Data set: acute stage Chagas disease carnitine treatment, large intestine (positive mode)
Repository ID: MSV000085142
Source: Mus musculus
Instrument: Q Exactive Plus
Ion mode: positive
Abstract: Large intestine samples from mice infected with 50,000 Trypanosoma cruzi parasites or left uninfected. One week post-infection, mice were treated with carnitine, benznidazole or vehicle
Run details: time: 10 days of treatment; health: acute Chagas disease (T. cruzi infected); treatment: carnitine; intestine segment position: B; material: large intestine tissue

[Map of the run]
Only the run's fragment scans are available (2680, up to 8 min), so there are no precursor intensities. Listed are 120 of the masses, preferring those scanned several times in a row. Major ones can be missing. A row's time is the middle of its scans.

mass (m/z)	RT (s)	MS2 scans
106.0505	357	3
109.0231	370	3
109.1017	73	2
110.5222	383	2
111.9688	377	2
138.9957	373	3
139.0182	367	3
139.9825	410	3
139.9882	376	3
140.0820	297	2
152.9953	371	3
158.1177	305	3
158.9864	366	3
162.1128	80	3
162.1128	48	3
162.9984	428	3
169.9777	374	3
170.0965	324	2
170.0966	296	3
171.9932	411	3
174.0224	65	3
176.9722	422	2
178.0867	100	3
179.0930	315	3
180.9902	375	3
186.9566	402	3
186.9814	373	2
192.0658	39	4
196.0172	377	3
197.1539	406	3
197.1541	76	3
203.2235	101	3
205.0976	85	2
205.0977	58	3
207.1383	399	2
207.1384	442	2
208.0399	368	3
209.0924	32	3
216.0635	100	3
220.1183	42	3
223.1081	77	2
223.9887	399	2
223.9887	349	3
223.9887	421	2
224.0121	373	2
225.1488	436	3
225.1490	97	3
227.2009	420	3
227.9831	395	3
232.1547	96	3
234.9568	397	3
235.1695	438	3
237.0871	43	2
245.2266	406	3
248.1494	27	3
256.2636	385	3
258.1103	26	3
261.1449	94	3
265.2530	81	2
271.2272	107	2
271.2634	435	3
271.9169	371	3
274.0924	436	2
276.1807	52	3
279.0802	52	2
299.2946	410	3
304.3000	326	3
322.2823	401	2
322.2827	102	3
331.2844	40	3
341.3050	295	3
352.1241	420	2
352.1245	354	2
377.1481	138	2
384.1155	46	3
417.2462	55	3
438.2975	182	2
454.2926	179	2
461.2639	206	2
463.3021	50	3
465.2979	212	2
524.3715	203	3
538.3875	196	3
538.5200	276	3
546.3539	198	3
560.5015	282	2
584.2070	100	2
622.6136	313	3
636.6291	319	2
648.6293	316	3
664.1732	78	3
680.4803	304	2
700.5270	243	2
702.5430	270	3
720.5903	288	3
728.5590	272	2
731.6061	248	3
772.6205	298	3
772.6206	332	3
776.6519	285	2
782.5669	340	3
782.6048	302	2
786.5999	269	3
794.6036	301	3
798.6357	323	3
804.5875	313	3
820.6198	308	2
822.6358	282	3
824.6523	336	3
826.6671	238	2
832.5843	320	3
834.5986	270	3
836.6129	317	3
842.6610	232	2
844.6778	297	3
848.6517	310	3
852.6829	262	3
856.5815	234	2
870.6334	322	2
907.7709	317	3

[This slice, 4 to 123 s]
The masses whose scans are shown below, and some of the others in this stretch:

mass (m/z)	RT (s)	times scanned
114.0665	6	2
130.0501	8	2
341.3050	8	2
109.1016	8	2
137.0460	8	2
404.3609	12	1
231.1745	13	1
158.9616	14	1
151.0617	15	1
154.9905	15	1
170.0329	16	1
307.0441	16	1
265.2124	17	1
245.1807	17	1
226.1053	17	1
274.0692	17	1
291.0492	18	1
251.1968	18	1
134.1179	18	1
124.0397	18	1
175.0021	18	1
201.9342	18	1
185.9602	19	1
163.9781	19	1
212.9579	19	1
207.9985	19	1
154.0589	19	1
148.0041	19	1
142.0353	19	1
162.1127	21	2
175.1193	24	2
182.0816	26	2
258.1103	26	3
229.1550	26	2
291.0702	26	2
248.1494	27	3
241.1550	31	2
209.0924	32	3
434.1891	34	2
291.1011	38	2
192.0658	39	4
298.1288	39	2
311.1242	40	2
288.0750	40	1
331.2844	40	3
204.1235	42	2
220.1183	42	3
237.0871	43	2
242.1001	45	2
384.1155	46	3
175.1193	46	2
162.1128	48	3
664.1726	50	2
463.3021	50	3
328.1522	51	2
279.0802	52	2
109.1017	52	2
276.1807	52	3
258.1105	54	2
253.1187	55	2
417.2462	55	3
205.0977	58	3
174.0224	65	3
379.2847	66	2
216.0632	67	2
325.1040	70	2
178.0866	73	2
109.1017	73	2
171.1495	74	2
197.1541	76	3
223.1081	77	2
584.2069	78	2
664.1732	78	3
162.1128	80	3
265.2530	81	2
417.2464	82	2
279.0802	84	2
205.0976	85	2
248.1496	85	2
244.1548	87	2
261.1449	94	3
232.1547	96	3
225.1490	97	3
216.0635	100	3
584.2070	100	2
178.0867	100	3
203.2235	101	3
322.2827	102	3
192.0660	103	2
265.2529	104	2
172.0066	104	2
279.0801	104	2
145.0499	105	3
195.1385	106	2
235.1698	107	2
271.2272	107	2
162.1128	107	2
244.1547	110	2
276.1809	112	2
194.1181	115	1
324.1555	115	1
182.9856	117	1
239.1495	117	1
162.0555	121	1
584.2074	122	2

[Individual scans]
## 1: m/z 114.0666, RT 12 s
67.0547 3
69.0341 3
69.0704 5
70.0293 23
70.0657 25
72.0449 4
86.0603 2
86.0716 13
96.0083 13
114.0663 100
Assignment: C4H8N3O+; most likely C4H7N3O as [M+H]+. No structure assigned.

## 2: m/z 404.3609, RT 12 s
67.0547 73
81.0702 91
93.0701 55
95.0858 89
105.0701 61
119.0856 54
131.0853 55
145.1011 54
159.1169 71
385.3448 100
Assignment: Small ions: 159.1169 C12H15+, 145.1011 C11H13+, 131.0853 C10H11+, 119.0856 C9H11+, 105.0701 C8H9+, 95.0858 C7H11+, 93.0701 C7H9+, 81.0702 C6H9+, 67.0547 C5H7+.

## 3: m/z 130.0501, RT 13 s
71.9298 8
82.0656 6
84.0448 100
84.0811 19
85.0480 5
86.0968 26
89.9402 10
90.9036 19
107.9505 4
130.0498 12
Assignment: Likely Pyroglutamic acid, O=C1CCC(C(=O)O)N1 or a close isomer (C5H7NO3, [M+H]+). Class: Carboxylic acids and derivatives.
Candidates for C5H7NO3 [M+H]+, with the chance of each:
Pyroglutamic acid, O=C1CCC(C(=O)O)N1 38%
4-hydroxy-2,3-dihydro-1H-pyrrole-2-carboxylic acid, O=C(O)C1CC(O)=CN1 3%
none of these 59%
Peak assignments:
84.0448 C4H6NO+
130.0498 C5H8NO3+ (precursor)

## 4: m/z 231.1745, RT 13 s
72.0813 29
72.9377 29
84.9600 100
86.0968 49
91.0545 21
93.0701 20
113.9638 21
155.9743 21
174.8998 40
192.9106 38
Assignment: Small ions: 93.0701 C7H9+, 91.0545 C7H7+. Possible markers: 91.0545 (benzyl or tropylium).

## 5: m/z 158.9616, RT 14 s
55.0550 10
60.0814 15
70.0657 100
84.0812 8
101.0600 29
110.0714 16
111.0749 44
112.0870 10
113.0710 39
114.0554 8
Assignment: No annotation.

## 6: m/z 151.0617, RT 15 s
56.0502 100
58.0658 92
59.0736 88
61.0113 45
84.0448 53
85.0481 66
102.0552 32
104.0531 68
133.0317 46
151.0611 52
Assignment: Tentative composition C6H7N4O+. This scan alone may not settle the call. Much of the strong signal is not assigned to this ion.

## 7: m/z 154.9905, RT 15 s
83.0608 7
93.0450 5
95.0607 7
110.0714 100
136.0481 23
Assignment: Likely inorganic or metal-containing ion. This scan alone may not settle the call.

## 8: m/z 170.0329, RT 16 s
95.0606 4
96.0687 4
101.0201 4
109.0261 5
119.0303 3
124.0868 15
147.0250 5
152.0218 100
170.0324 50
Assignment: Likely Creatine, CN(CC(=O)O)C(=N)N (C4H9N3O2, [M+K]+). Class: Carboxylic acids and derivatives. This ion alone may not settle the call.
Peak assignments:
152.0218 C4H7KN3O+
170.0324 C4H9KN3O2+ (precursor)

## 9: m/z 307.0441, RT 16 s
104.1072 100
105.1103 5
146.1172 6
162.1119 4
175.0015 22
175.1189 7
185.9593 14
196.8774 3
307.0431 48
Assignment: Neutral losses: C5H8O4 to 175.0015. Small ions: 104.1072 C5H14NO+. Possible markers: 104.1072 (choline).

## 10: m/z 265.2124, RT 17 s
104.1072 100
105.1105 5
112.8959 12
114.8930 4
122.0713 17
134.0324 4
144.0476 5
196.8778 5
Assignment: Small ions: 122.0713 C6H8N3+, 104.1072 C5H14NO+. Possible markers: 104.1072 (choline). Candidate ion formulas, none certain: C12H29N2O4+ 0.19.

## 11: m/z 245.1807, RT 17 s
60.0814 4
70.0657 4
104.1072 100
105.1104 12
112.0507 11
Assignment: Not annotated.

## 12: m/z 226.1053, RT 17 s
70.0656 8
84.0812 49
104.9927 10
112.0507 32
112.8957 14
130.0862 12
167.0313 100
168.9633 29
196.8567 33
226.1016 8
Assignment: [M+Na]+ of C9H17NO4; best candidate, uncertain: Acetylcarnitine, CC(=O)OC(CC(=O)O)C[N+](C)(C)C.
Candidates for C9H18NO4 [M+Na]+, with the chance of each:
Acetylcarnitine, CC(=O)OC(CC(=O)O)C[N+](C)(C)C 52%
none of these 48%
Peak assignments:
70.0656 C4H8N+
84.0812 C5H10N+
130.0862 C6H12NO2+
167.0313 C6H8NaO4+

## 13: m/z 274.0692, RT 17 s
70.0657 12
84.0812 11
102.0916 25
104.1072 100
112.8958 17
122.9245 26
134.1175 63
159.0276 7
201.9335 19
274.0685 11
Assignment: Small ions: 134.1175 C6H16NO2+, 104.1072 C5H14NO+, 102.0916 C5H12NO+, 84.0812 C5H10N+, 70.0657 C4H8N+. Possible markers: 104.1072 (choline). Candidate ion formulas, none certain: C7H17NO8P+ 0.28.

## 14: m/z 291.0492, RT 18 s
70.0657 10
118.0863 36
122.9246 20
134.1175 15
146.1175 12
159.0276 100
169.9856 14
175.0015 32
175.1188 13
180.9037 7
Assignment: Small ions: 70.0657 C4H8N+.

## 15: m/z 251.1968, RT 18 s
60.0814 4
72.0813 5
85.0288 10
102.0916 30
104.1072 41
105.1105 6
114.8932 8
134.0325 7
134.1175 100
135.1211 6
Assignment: The ion is C11H27N2O4+. Class: Carboxylic acids and derivatives. This scan alone may not settle the call.
Candidates for C11H23NO4 [M+NH4]+, with the chance of each:
tert-butyl N,N-bis(2-methoxyethyl)carbamate, COCCN(CCOC)C(=O)OC(C)(C)C 25%
none of these 75%
Peak assignments:
60.0814 C3H10N+
72.0813 C4H10N+
85.0288 C4H5O2+
102.0916 C5H12NO+
104.1072 C5H14NO+
134.1175 C6H16NO2+

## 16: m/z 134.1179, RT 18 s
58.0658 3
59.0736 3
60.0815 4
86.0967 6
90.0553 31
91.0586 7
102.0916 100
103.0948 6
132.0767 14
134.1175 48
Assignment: C6H16NO2+; most likely C6H16NO2 as [M]+. No structure assigned. This scan alone may not settle the call.
Candidates for C6H16NO2 [M]+, with the chance of each:
COC(O)C[N+](C)(C)C (in silico) 16%
none of these 84%
Peak assignments:
60.0815 C3H10N+
86.0967 C5H12N+
90.0553 C3H8NO2+
102.0916 C5H12NO+
134.1175 C6H16NO2+ (precursor)

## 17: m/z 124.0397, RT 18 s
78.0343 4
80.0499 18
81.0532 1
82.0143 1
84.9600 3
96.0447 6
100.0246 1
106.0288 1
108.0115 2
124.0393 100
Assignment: Tentatively nicotinic acid, O=C(O)c1cccnc1 or a related isomer (C6H5NO2, [M+H]+). Class: Pyridines and derivatives.
Candidates for C6H5NO2 [M+H]+, with the chance of each:
nicotinic acid, O=C(O)c1cccnc1 44%
none of these 56%
Peak assignments:
78.0343 C5H4N+
80.0499 C5H6N+
96.0447 C5H6NO+
106.0288 C6H4NO+
124.0393 C6H6NO2+ (precursor)

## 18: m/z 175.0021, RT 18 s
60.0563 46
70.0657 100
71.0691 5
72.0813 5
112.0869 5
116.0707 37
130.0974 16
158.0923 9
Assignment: No confident match or formula.

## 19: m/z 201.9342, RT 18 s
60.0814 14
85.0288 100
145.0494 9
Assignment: Not annotated.

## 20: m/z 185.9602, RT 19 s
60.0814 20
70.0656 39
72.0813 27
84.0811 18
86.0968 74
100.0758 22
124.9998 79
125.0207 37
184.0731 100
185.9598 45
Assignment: No annotation.

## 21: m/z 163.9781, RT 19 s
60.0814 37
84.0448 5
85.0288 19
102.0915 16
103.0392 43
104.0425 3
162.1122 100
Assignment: Unknown.

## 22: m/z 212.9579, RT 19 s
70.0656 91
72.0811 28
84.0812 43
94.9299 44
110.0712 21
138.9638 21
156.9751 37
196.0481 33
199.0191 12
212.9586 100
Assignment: Unknown.

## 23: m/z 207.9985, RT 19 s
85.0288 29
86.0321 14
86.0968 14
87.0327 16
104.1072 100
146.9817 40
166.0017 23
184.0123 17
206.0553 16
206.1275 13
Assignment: Unassigned.

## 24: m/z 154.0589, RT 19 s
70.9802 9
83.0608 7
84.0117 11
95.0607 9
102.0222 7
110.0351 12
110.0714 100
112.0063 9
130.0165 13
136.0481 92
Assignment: Appears at about the same time as scan 8, and the two masses fit one molecule, C4H9N3O2, as [M+K]+ there and [M+Na]+ here. So this ion is probably C4H9N3NaO2+.

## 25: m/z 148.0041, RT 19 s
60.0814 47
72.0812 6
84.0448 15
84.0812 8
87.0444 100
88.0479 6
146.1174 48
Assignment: Tentative composition C2H7NNaO3S+. This ion alone may not settle the call. Much of the strong signal is not assigned to this ion.

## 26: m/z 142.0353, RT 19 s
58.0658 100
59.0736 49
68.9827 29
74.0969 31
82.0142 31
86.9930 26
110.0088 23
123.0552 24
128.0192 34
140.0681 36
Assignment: Neutral losses: CH4O to 110.0088, C2H4O2 to 82.0142.

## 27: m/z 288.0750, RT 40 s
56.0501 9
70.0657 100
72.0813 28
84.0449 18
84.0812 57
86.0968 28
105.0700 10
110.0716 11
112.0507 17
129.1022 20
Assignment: Small ions: 112.0507 C4H6N3O+, 105.0700 C8H9+, 86.0968 C5H12N+, 84.0812 C5H10N+, 84.0449 C4H6NO+, 72.0813 C4H10N+, 70.0657 C4H8N+, 56.0501 C3H6N+. Possible markers: 86.0968 (leucine or isoleucine immonium), 84.0812 (lysine or pipecolate immonium), 84.0449 (glutamate or glutamine fragment). Candidate ion formulas, none certain: C11H15ClN3O4+ 0.25.

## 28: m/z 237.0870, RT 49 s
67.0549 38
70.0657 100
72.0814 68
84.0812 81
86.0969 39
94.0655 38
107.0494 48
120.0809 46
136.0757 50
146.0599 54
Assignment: The ion is C11H13N2O4+.
Peak assignments:
67.0549 C5H7+
70.0657 C4H8N+
84.0812 C5H10N+
94.0655 C6H8N+
107.0494 C7H7O+
120.0809 C8H10N+
136.0757 C8H10NO+
146.0599 C9H8NO+

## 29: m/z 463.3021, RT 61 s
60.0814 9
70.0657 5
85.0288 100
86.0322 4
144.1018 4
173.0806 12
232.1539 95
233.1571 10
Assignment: The ion is C22H43N2O8+.
Peak assignments:
60.0814 C3H10N+
70.0657 C4H8N+
85.0288 C4H5O2+
173.0806 C8H13O4+
232.1539 C11H22NO4+

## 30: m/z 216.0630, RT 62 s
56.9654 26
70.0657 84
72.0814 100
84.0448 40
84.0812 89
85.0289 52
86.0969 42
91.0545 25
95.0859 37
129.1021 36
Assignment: [M+H]+ of C5H14NO6P; best candidate, uncertain: glycerol-3-phosphoethanolamine, NCCOP(=O)(O)OCC(O)CO. The call may need more than this one scan.
Candidates for C5H14NO6P [M+H]+, with the chance of each:
glycerol-3-phosphoethanolamine, NCCOP(=O)(O)OCC(O)CO 59%
none of these 41%
Peak assignments:
70.0657 C4H8N+
72.0814 C4H10N+
84.0448 C4H6NO+
84.0812 C5H10N+
85.0289 C4H5O2+
86.0969 C5H12N+

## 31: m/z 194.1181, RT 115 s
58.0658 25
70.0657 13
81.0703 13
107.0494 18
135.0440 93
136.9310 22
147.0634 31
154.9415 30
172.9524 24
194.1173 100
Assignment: C11H16NO2+; most likely C11H15NO2 as [M+H]+. No structure assigned.
Peak assignments:
58.0658 C3H8N+
70.0657 C4H8N+
81.0703 C6H9+
107.0494 C7H7O+
135.0440 C8H7O2+
194.1173 C11H16NO2+ (precursor)

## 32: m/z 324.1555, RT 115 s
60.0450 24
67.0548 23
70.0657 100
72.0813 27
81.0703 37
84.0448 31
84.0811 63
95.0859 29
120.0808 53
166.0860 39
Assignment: C15H22N3O5+; most likely C15H21N3O5 as [M+H]+. No structure assigned. Class: Polypeptides.
Candidates for C15H21N3O5 [M+H]+, with the chance of each:
Ala-Ser-Phe, CC(N)C(=O)NC(CO)C(=O)NC(Cc1ccccc1)C(=O)O 29%
Ser-Ala-Phe, CC(NC(=O)C(N)CO)C(=O)NC(Cc1ccccc1)C(=O)O 8%
none of these 63%
Peak assignments:
60.0450 C2H6NO+
67.0548 C5H7+
70.0657 C4H8N+
72.0813 C4H10N+
81.0703 C6H9+
84.0448 C4H6NO+
84.0811 C5H10N+
95.0859 C7H11+
120.0808 C8H10N+
166.0860 C9H12NO2+

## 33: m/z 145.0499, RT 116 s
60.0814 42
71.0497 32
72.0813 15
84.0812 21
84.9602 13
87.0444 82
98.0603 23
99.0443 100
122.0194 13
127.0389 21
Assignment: Neutral losses: H2O to 127.0389, CH2O2 to 99.0443, C2H2O3 to 71.0497. Small ions: 87.0444 C4H7O2+, 71.0497 C4H7O+.

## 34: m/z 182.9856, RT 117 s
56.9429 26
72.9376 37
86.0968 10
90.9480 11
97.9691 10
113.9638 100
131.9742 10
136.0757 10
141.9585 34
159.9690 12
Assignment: Likely inorganic or metal-containing ion.

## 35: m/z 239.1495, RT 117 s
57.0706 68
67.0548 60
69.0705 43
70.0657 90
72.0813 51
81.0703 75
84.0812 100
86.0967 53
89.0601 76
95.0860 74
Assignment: Small ions: 89.0601 C4H9O2+, 86.0967 C5H12N+, 84.0812 C5H10N+, 72.0813 C4H10N+, 70.0657 C4H8N+, 57.0706 C4H9+. Possible markers: 89.0601 (polyethylene glycol unit), 86.0967 (leucine or isoleucine immonium), 84.0812 (lysine or pipecolate immonium).

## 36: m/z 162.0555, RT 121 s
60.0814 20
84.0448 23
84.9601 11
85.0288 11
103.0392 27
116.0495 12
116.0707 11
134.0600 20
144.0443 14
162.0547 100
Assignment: Tentative composition C9H8NO2+.

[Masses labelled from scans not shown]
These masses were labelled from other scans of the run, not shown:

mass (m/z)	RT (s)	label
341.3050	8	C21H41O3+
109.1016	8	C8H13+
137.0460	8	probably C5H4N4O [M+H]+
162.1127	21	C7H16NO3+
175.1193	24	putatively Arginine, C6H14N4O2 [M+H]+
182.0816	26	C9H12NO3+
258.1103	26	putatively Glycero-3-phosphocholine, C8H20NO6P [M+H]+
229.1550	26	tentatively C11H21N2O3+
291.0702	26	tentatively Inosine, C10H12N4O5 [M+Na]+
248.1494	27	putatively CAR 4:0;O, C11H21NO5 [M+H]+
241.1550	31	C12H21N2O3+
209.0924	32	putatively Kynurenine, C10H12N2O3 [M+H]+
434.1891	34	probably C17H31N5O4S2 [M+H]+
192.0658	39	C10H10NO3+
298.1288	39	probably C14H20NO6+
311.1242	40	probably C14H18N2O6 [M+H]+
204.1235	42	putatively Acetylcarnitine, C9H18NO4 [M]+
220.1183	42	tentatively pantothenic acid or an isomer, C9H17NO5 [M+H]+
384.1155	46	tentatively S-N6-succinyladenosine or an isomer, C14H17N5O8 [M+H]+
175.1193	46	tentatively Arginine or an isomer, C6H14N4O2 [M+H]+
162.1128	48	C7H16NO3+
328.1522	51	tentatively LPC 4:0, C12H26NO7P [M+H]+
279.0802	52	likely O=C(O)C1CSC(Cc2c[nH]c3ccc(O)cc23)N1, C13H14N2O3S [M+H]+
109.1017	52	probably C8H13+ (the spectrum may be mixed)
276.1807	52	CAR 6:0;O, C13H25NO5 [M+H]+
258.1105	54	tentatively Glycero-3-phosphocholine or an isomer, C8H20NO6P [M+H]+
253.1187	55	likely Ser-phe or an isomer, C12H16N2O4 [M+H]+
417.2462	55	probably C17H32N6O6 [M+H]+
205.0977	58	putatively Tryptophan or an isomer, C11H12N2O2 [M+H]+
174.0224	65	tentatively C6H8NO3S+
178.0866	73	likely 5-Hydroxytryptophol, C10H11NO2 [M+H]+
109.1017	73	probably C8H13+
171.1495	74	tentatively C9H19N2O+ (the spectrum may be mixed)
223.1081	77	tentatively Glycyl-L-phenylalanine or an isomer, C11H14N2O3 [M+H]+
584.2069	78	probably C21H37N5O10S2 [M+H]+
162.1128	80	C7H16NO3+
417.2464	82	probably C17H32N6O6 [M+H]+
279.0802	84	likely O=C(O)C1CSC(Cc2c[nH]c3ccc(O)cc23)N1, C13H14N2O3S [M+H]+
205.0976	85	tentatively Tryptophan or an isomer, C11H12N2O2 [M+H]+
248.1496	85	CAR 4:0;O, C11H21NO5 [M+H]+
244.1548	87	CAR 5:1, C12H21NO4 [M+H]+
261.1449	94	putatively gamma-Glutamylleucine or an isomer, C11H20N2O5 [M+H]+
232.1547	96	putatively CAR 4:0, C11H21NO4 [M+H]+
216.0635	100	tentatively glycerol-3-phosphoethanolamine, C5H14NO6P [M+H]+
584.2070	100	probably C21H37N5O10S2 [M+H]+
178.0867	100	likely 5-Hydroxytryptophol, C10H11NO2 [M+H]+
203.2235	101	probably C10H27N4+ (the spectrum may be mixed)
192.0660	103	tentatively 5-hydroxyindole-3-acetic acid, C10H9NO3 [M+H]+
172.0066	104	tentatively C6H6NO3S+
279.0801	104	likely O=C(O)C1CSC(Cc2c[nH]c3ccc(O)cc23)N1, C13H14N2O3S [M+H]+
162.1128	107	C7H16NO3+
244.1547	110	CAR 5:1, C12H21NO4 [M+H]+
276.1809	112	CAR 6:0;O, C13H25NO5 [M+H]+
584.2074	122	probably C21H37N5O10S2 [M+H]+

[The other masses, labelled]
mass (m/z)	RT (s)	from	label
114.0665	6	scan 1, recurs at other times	probably C4H7N3O [M+H]+ (perhaps background, or a peak's tail)
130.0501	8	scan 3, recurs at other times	likely Pyroglutamic acid or an isomer, C5H7NO3 [M+H]+ (perhaps background, or a peak's tail)
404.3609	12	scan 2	no label
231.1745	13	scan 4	no label
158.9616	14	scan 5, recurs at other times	no label (perhaps background, or a peak's tail)
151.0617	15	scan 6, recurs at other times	tentatively C6H7N4O+ (the spectrum may be mixed) (perhaps background, or a peak's tail)
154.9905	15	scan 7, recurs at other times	probably an inorganic or metal-containing ion (perhaps background, or a peak's tail)
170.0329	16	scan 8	likely Creatine, C4H9N3O2 [M+K]+
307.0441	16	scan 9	no label
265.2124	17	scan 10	no label
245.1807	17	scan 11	no label
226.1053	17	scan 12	tentatively Acetylcarnitine, C9H17NO4 [M+Na]+
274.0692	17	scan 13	no label
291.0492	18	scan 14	no label
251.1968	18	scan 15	probably C11H27N2O4+
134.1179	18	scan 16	probably C6H16NO2 [M]+
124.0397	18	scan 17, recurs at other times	tentatively nicotinic acid or an isomer, C6H5NO2 [M+H]+ (perhaps background, or a peak's tail)
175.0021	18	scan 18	no label
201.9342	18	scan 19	no label
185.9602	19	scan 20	no label
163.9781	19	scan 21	no label
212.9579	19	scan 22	no label
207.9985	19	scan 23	no label
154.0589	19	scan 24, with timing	probably [M+Na]+ of the molecule that gives 170.0329 (likely Creatine)
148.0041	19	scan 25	tentatively C2H7NNaO3S+ (the spectrum may be mixed)
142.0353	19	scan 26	no label
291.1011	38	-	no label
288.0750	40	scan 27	no label
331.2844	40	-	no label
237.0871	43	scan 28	C11H13N2O4+
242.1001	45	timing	probably [M+Na]+ of the molecule that gives 220.1183 (tentatively pantothenic acid or an isomer)
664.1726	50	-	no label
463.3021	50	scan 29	C22H43N2O8+
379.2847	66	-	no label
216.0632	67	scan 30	tentatively glycerol-3-phosphoethanolamine, C5H14NO6P [M+H]+
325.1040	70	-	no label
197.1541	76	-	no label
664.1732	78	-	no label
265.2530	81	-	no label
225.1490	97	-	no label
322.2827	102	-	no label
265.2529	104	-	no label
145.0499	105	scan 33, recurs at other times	no label (perhaps background, or a peak's tail)
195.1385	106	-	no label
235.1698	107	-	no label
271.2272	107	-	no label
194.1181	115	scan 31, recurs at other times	probably C11H15NO2 [M+H]+ (perhaps background, or a peak's tail)
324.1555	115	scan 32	probably C15H21N3O5 [M+H]+
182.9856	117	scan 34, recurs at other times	probably an inorganic or metal-containing ion (perhaps background, or a peak's tail)
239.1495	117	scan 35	no label
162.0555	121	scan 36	tentatively C9H8NO2+

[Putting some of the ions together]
- At 16 s, 2 masses probably come from one molecule, likely Creatine (C4H9N3O2): 170.0329 [M+K]+ and 154.0589 [M+Na]+.
- At 42 s, 2 masses probably come from one molecule, tentatively pantothenic acid or an isomer (C9H17NO5): 220.1183 [M+H]+ and 242.1001 [M+Na]+.